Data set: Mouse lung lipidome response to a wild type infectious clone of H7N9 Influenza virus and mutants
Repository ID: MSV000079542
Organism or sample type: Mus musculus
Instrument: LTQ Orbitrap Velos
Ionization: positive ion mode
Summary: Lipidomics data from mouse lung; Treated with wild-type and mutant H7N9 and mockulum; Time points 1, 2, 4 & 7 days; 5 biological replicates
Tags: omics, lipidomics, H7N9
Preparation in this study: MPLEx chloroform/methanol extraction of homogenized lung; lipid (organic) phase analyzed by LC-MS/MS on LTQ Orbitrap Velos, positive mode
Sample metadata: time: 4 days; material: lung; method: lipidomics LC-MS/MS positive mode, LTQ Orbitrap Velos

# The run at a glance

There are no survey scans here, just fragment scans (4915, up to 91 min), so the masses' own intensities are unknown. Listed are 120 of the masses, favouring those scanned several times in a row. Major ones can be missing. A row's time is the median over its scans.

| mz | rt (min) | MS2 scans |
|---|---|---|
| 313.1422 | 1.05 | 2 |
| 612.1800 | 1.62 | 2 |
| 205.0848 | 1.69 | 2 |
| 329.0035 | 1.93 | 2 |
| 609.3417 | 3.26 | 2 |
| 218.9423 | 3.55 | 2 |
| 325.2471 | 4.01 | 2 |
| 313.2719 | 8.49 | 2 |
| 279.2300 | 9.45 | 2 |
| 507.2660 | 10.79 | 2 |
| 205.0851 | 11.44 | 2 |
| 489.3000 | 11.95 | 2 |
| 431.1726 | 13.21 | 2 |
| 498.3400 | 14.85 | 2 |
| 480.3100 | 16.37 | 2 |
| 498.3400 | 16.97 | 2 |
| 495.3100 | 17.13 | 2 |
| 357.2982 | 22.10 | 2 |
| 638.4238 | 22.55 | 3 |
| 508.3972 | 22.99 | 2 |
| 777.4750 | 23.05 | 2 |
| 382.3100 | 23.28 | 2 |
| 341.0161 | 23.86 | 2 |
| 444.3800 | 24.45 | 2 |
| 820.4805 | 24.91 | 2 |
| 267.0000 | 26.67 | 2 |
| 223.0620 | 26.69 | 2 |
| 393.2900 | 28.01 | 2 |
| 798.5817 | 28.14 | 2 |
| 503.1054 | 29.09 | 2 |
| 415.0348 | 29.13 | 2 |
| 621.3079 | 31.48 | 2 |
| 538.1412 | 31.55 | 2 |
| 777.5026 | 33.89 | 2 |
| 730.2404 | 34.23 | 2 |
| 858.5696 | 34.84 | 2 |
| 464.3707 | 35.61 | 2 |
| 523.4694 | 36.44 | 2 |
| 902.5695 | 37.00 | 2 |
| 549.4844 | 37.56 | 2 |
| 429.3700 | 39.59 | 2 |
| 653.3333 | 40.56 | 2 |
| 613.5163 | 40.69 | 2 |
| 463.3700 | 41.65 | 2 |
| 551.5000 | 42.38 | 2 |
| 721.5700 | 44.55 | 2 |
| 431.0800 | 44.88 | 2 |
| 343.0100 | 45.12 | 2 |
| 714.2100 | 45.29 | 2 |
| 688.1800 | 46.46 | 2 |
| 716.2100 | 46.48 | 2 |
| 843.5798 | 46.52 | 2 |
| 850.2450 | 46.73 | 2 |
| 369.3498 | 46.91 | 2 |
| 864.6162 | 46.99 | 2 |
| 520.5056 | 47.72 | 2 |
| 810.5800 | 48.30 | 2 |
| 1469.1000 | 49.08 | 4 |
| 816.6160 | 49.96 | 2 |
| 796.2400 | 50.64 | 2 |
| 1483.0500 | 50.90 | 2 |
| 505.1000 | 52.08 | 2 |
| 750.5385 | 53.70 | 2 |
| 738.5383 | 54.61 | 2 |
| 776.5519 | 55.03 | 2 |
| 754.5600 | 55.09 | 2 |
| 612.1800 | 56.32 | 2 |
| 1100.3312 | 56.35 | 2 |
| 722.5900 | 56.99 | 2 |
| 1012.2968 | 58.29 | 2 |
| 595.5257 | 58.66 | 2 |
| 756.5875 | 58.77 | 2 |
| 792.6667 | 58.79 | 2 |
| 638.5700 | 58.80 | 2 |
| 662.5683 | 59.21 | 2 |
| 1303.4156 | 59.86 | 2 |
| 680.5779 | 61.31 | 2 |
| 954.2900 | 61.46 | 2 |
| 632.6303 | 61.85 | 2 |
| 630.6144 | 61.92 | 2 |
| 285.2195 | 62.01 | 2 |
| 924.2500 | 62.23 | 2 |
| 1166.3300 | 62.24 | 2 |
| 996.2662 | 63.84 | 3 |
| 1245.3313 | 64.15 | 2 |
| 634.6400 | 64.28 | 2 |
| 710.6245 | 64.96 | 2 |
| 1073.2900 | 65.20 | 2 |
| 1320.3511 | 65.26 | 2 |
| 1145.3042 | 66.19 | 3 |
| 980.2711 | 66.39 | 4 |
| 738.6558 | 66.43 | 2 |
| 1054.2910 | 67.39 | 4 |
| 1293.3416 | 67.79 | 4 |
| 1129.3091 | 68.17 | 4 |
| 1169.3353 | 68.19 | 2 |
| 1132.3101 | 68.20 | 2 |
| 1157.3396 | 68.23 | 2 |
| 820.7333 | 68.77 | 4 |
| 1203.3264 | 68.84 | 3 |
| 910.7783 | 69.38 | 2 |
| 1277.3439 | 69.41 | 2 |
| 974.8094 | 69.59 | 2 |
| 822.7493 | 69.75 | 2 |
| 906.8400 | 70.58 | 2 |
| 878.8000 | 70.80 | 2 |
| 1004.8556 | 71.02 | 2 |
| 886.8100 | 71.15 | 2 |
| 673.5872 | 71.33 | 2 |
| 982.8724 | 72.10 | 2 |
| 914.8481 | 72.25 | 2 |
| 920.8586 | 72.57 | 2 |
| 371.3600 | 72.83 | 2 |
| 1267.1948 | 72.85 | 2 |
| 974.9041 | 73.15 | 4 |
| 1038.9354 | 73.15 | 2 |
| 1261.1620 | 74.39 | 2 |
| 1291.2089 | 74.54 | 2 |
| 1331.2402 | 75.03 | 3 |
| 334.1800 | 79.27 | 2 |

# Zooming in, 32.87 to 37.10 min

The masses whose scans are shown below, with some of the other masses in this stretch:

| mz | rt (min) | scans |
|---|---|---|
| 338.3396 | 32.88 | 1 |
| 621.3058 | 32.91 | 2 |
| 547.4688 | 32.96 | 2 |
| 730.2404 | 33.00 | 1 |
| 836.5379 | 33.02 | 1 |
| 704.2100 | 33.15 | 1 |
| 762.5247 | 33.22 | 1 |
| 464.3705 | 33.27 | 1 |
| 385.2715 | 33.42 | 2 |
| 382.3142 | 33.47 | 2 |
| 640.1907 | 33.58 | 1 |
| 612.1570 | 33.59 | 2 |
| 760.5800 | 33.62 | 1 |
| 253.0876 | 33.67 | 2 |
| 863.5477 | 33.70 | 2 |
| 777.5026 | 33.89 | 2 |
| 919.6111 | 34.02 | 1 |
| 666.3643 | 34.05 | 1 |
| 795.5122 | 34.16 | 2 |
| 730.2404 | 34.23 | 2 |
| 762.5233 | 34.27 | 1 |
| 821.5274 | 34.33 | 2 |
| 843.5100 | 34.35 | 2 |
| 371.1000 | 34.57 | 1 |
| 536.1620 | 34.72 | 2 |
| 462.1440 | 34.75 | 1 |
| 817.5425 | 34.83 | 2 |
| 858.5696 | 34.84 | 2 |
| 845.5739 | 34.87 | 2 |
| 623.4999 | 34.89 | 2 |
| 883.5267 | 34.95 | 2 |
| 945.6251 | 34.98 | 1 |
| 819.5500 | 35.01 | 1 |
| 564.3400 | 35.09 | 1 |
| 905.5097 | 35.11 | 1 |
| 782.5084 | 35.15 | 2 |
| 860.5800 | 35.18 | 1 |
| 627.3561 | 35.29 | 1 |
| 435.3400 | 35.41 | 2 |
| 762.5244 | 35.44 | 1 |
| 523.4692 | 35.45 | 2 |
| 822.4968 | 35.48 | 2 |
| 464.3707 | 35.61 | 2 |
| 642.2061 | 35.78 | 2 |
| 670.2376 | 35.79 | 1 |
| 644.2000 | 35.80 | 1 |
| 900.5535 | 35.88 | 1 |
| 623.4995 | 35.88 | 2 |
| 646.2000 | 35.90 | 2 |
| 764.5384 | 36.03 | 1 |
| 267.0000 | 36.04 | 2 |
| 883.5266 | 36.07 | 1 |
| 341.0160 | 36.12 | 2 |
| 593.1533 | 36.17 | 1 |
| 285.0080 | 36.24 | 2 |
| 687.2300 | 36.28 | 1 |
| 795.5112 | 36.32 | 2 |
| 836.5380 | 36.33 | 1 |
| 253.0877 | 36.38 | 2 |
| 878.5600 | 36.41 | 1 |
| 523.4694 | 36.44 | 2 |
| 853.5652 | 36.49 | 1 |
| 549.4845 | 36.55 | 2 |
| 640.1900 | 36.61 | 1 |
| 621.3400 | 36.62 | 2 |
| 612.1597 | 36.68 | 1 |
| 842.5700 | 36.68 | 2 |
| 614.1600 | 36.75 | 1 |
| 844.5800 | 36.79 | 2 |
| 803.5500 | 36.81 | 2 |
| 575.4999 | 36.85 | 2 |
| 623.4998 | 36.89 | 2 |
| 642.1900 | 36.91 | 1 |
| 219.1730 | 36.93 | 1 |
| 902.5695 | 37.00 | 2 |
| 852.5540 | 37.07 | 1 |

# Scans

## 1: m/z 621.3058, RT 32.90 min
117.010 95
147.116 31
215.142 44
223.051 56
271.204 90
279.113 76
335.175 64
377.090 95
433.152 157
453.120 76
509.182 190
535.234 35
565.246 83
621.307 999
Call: Ion formula probably C33H51O7P2+.
Peaks: 147.116 = C11H15+; 215.142 = C15H19O+; 223.051 = C11H12O3P+; 271.204 = C19H27O+; 279.113 = C15H20O3P+; 377.090 = C15H23O7P2+; 433.152 = C19H31O7P2+; 453.120 = C21H27O7P2+; 509.182 = C25H35O7P2+; 535.234 = C28H41O6P2+ loss of C5H10O; 565.246 = C29H43O7P2+ loss of C4H8; 621.307 = C33H51O7P2+ (precursor)
Ranked candidates for C33H50O7P2 [M+H]+: CC(C)(C)c1ccc(OP2OCC3(CO2)COP(=O)(Oc2ccc(C(C)(C)C)cc2C(C)(C)C)OC3)c(C(C)(C)C)c1: 53%; not listed: 47%

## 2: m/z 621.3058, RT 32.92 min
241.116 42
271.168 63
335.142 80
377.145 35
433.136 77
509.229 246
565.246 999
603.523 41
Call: Ion C33H51O7P2+, likely [M+H]+ of C33H50O7P2; structure open. Class: Benzene and substituted derivatives. This scan alone may not settle the call.
Peaks: 271.168 = C18H23O2+; 335.142 = C25H19O+; 565.246 = C29H43O7P2+ loss of C4H8
Ranked candidates for C33H50O7P2 [M+H]+: CC(C)(C)c1ccc(OP2OCC3(CO2)COP(=O)(Oc2ccc(C(C)(C)C)cc2C(C)(C)C)OC3)c(C(C)(C)C)c1: 29%; CC(C)(C)c1ccc(OP2(=O)OCC3(CO2)COP(=O)(c2ccc(C(C)(C)C)cc2C(C)(C)C)OC3)c(C(C)(C)C)c1 (in silico): 3%; not listed: 68%

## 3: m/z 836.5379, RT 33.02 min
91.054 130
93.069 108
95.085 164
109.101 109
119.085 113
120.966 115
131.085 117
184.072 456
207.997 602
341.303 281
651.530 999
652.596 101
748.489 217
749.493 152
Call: Tentatively the lipid PS 40:6 (C46H78NO10P, [M+H]+).
Peaks: 91.054 = C7H7+; 93.069 = C7H9+; 95.085 = C7H11+; 109.101 = C8H13+; 119.085 = C9H11+; 131.085 = C10H11+; 184.072 = C5H15NO4P+; 341.303 = C21H41O3+; 748.489 = C42H71NO8P+ loss of C4H8O2

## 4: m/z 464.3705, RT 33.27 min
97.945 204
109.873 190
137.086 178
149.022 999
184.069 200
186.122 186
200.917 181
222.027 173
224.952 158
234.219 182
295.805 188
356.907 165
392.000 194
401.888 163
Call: The ion is C28H50NO4+. Much of the strong signal is not assigned to this ion.

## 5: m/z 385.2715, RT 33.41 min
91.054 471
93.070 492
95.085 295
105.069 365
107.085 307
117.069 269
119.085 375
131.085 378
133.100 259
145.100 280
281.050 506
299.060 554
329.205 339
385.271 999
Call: Low-mass fragments fit 145.100 C11H13+, 133.100 C10H13+, 131.085 C10H11+, 119.085 C9H11+, 117.069 C9H9+, 107.085 C8H11+, 105.069 C8H9+, 95.085 C7H11+, 93.070 C7H9+, 91.054 C7H7+.

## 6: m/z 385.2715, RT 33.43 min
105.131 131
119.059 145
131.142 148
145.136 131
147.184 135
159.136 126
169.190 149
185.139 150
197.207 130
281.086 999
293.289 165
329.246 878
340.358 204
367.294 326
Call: Ion formula probably C25H37O3+. Much of the strong signal is not assigned to this ion.

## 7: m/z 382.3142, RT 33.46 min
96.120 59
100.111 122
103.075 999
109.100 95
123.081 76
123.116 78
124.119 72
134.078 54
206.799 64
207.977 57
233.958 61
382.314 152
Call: Low-mass fragments fit 123.116 C9H15+, 109.100 C8H13+, 103.075 C5H11O2+, 100.111 C6H14N+.

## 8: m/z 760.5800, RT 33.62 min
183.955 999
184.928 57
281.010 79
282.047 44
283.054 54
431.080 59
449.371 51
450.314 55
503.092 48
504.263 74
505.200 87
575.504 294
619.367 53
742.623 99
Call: Tentatively the lipid PC 34:1 (C42H83NO8P, [M]+).
Peaks: 575.504 = C40H65NO+•

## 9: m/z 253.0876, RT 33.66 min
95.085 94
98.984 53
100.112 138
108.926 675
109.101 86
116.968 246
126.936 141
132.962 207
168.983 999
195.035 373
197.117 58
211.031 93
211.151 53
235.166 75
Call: Low-mass fragments fit 109.101 C8H13+, 95.085 C7H11+.

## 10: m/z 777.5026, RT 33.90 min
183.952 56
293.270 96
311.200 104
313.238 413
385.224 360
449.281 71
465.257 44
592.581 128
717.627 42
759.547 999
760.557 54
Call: Ion formula probably C44H74O9P+. This scan alone may not settle the call. Much of the strong signal is not assigned to this ion.

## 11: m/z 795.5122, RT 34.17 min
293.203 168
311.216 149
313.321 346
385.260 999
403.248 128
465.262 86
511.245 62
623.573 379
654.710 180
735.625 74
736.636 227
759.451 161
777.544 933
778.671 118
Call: The ion is C44H76O10P+. This scan alone may not settle the call.

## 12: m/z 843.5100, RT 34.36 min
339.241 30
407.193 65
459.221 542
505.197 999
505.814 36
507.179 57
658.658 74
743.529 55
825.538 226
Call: Ion formula probably C46H77NaO10P+.
Peaks: 407.193 = C20H33NaO5P+; 505.197 = C26H34O8P+; 743.529 = C43H77NaO6P+ loss of C3O4

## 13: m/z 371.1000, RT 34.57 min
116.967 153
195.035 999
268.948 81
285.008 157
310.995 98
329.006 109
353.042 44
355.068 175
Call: Likely siloxane background ion.

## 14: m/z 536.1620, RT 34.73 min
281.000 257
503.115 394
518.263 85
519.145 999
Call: Likely siloxane background ion. This scan alone may not settle the call.

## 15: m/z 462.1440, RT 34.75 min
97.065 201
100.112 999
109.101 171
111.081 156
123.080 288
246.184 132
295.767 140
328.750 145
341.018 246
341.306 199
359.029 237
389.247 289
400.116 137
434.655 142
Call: Low-mass fragments fit 123.080 C8H11O+, 109.101 C8H13+, 100.112 C6H14N+, 97.065 C6H9O+.

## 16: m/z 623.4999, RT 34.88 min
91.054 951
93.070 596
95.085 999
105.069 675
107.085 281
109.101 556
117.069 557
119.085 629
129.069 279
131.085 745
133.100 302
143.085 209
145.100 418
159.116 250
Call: The ion is C41H67O4+.
Peaks: 91.054 = C7H7+; 93.070 = C7H9+; 95.085 = C7H11+; 105.069 = C8H9+; 107.085 = C8H11+; 109.101 = C8H13+; 117.069 = C9H9+; 119.085 = C9H11+; 129.069 = C10H9+; 131.085 = C10H11+; 133.100 = C10H13+; 143.085 = C11H11+; 145.100 = C11H13+; 159.116 = C12H15+

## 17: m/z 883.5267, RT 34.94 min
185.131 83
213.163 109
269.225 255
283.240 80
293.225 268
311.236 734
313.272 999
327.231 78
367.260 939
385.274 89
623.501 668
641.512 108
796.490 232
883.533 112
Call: Lipid PI 38:6 (C47H79O13P, [M+H]+); chains and positions are not fixed.
Peaks: 185.131 = C14H17+; 213.163 = C16H21+; 269.225 = C20H29+; 283.240 = C21H31+; 293.225 = C22H29+; 311.236 = C22H31O+; 313.272 = C19H37O3+; 327.231 = C22H31O2+; 641.512 = C41H69O5+; 883.533 = C47H80O13P+ (precursor)

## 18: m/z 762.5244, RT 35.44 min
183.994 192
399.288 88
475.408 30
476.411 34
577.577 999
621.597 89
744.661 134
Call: Ion formula probably C40H77NO10P+. This scan alone may not settle the call.
Peaks: 399.288 = C26H39O3+

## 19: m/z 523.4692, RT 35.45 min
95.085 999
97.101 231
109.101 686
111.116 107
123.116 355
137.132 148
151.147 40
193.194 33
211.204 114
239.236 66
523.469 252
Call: The ion is C33H63O4+. Class: Glycerolipids.
Peaks: 95.085 = C7H11+; 97.101 = C7H13+; 109.101 = C8H13+; 111.116 = C8H15+; 123.116 = C9H15+; 137.132 = C10H17+; 151.147 = C11H19+; 211.204 = C14H27O+; 239.236 = C16H31O+; 523.469 = C33H63O4+ (precursor)

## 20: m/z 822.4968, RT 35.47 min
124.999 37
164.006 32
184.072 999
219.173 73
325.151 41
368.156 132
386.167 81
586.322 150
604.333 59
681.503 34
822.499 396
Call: phosphatidylcholine; PC 40:12; C48H72NO8P; [M+H]+.
Peaks: 184.072 = C5H15NO4P+; 219.173 = C15H23O+; 822.499 = C48H73NO8P+ (precursor)

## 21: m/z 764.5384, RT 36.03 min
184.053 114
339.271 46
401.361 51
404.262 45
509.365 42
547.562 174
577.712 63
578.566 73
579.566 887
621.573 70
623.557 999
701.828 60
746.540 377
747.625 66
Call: Ion formula probably C40H79NO10P+. Class: Glycerophospholipids.
Peaks: 401.361 = C24H49O4+; 404.262 = C20H38NO7+; 579.566 = C38H75O3+; 623.557 = C39H75O5+

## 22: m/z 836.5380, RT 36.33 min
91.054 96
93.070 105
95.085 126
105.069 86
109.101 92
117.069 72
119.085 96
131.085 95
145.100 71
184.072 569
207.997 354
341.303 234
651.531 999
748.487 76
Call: Fragments are those of a phosphatidylserine. Mass fits PS 40:6, C46H78NO10P, as [M+H]+.
Peaks: 91.054 = C7H7+; 93.070 = C7H9+; 95.085 = C7H11+; 105.069 = C8H9+; 109.101 = C8H13+; 117.069 = C9H9+; 119.085 = C9H11+; 131.085 = C10H11+; 145.100 = C11H13+; 341.303 = C21H41O3+; 748.487 = C42H71NO8P+ loss of C4H8O2

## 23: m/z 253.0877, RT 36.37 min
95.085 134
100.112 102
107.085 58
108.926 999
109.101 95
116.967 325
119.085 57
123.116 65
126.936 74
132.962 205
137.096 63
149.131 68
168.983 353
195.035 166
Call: Low-mass fragments fit 149.131 C11H17+, 137.096 C9H13O+, 123.116 C9H15+, 119.085 C9H11+, 109.101 C8H13+, 107.085 C8H11+, 95.085 C7H11+.

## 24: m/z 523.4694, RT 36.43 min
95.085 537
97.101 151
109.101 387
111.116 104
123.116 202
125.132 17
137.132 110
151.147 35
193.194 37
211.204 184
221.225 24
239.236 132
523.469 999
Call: Ion formula probably C33H63O4+.
Peaks: 95.085 = C7H11+; 97.101 = C7H13+; 109.101 = C8H13+; 111.116 = C8H15+; 123.116 = C9H15+; 137.132 = C10H17+; 151.147 = C11H19+; 193.194 = C14H25+; 211.204 = C14H27O+; 221.225 = C16H29+; 239.236 = C16H31O+; 523.469 = C33H63O4+ (precursor)

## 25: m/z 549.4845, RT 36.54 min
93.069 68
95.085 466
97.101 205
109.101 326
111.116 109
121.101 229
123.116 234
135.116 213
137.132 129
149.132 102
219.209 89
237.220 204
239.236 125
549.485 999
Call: The ion is C35H65O4+. Class: Glycerolipids.
Peaks: 93.069 = C7H9+; 95.085 = C7H11+; 97.101 = C7H13+; 109.101 = C8H13+; 111.116 = C8H15+; 121.101 = C9H13+; 123.116 = C9H15+; 135.116 = C10H15+; 137.132 = C10H17+; 149.132 = C11H17+; 219.209 = C16H27+; 237.220 = C16H29O+; 239.236 = C16H31O+; 549.485 = C35H65O4+ (precursor)

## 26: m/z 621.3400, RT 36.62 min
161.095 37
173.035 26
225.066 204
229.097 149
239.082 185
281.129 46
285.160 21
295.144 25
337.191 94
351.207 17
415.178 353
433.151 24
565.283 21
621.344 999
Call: Candidate ion formulas, none certain: C34H55O6P2+ 0.08.

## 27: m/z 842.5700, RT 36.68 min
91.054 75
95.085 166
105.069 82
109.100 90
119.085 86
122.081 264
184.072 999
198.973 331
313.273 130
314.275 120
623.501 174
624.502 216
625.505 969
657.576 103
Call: Low-mass fragments fit 122.081 C4H12NO3+, 119.085 C9H11+, 109.100 C8H13+, 105.069 C8H9+, 95.085 C7H11+, 91.054 C7H7+.

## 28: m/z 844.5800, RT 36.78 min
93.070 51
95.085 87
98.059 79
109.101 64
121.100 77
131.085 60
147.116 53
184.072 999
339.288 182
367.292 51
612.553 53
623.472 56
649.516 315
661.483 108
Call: Ion formula probably C49H83NO8P+.
Peaks: 93.070 = C7H9+; 95.085 = C7H11+; 98.059 = C5H8NO+; 109.101 = C8H13+; 121.100 = C9H13+; 131.085 = C10H11+; 147.116 = C11H15+; 184.072 = C5H15NO4P+; 339.288 = C21H39O3+; 612.553 = C37H74NO5+

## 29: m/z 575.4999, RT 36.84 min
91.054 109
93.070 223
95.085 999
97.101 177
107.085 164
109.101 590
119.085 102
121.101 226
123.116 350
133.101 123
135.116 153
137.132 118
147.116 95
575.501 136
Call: The ion is C37H67O4+.
Peaks: 91.054 = C7H7+; 93.070 = C7H9+; 95.085 = C7H11+; 97.101 = C7H13+; 107.085 = C8H11+; 109.101 = C8H13+; 119.085 = C9H11+; 121.101 = C9H13+; 123.116 = C9H15+; 133.101 = C10H13+; 135.116 = C10H15+; 137.132 = C10H17+; 147.116 = C11H15+; 575.501 = C37H67O4+ (precursor)

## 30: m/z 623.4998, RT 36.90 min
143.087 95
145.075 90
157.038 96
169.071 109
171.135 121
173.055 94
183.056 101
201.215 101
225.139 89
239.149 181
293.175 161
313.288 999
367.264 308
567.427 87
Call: Ion C41H67O4+, likely [M+H-H2O]+ of C41H68O5; structure open. Class: Glycerolipids. This scan alone may not settle the call.
Peaks: 293.175 = C17H25O4+; 313.288 = C23H37+

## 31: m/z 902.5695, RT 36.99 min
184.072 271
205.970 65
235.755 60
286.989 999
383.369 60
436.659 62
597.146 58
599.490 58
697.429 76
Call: Ion formula probably C47H85NO13P+.
Peaks: 184.072 = C5H15NO4P+; 205.970 = CH5NO9P+

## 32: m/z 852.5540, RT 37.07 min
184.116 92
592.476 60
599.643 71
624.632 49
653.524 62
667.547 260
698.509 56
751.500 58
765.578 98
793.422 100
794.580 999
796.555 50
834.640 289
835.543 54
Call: Ion formula probably C43H83NO13P+.

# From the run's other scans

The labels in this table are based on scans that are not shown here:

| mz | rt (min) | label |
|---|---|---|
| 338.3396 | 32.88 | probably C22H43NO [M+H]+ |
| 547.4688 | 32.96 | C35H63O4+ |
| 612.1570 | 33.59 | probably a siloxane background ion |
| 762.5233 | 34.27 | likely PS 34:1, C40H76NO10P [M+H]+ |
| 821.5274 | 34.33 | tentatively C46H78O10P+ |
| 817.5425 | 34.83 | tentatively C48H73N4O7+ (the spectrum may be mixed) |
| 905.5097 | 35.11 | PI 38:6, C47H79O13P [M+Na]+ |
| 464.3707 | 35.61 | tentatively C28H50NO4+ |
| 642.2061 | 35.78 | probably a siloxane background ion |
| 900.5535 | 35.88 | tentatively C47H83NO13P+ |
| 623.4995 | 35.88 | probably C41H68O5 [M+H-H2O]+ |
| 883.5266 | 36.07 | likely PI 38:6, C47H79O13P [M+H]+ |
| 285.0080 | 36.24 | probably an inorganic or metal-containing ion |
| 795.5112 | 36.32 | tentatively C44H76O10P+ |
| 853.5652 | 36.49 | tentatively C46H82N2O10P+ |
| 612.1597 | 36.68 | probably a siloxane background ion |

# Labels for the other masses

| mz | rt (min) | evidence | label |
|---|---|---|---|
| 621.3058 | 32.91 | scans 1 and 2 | probably C33H50O7P2 [M+H]+ |
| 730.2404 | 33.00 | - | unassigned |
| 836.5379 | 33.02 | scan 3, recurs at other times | tentatively PS 40:6, C46H78NO10P [M+H]+ (perhaps background, or a peak's tail) |
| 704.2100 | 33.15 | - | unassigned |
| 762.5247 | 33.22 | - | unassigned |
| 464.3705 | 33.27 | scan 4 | probably C28H50NO4+ (the spectrum may be mixed) |
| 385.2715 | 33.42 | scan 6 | tentatively C25H37O3+ (the spectrum may be mixed) |
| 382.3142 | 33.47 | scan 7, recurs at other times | unassigned (perhaps background, or a peak's tail) |
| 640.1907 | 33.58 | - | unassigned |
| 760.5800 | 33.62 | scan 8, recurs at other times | tentatively PC 34:1, C42H83NO8P [M]+ (perhaps background, or a peak's tail) |
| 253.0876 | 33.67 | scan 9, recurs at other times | unassigned (perhaps background, or a peak's tail) |
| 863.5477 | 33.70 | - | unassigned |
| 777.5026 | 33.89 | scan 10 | tentatively C44H74O9P+ (the spectrum may be mixed) |
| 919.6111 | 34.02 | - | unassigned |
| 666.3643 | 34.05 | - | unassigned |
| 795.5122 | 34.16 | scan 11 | probably C44H76O10P+ |
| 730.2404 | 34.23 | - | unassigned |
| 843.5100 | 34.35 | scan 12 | tentatively C46H77NaO10P+ |
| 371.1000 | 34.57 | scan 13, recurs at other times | probably a siloxane background ion (perhaps background, or a peak's tail) |
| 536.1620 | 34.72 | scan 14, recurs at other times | probably a siloxane background ion (perhaps background, or a peak's tail) |
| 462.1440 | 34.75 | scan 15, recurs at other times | unassigned (perhaps background, or a peak's tail) |
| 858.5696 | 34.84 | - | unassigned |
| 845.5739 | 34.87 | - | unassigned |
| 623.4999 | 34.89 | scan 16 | C41H67O4+ |
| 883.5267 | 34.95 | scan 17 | PI 38:6, C47H79O13P [M+H]+ |
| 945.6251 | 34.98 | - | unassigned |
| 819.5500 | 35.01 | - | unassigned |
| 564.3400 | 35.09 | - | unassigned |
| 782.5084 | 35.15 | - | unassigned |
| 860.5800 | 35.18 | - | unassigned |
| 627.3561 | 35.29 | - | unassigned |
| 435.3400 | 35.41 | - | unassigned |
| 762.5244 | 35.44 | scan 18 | tentatively C40H77NO10P+ |
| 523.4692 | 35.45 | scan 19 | C33H63O4+ |
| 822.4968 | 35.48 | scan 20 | PC 40:12, C48H72NO8P [M+H]+ |
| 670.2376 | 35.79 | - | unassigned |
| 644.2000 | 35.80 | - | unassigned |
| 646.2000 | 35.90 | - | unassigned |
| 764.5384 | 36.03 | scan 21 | tentatively C40H79NO10P+ |
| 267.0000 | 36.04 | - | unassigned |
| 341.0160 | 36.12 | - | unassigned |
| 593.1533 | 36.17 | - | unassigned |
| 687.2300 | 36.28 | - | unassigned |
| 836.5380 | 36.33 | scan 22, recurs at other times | PS 40:6, C46H78NO10P [M+H]+ (perhaps background, or a peak's tail) |
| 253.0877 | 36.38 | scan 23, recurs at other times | unassigned (perhaps background, or a peak's tail) |
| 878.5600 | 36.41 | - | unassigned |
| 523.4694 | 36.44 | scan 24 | tentatively C33H63O4+ |
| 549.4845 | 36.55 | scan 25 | C35H65O4+ |
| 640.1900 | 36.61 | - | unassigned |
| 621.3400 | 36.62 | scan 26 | unassigned |
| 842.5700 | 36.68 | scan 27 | unassigned |
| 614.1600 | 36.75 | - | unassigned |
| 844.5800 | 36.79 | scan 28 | tentatively C49H83NO8P+ |
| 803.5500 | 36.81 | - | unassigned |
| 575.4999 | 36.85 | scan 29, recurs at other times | C37H67O4+ (perhaps background, or a peak's tail) |
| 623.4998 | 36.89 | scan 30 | probably C41H68O5 [M+H-H2O]+ |
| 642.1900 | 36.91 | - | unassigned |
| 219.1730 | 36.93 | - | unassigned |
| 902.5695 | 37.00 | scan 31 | tentatively C47H85NO13P+ |
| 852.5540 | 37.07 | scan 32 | tentatively C43H83NO13P+ |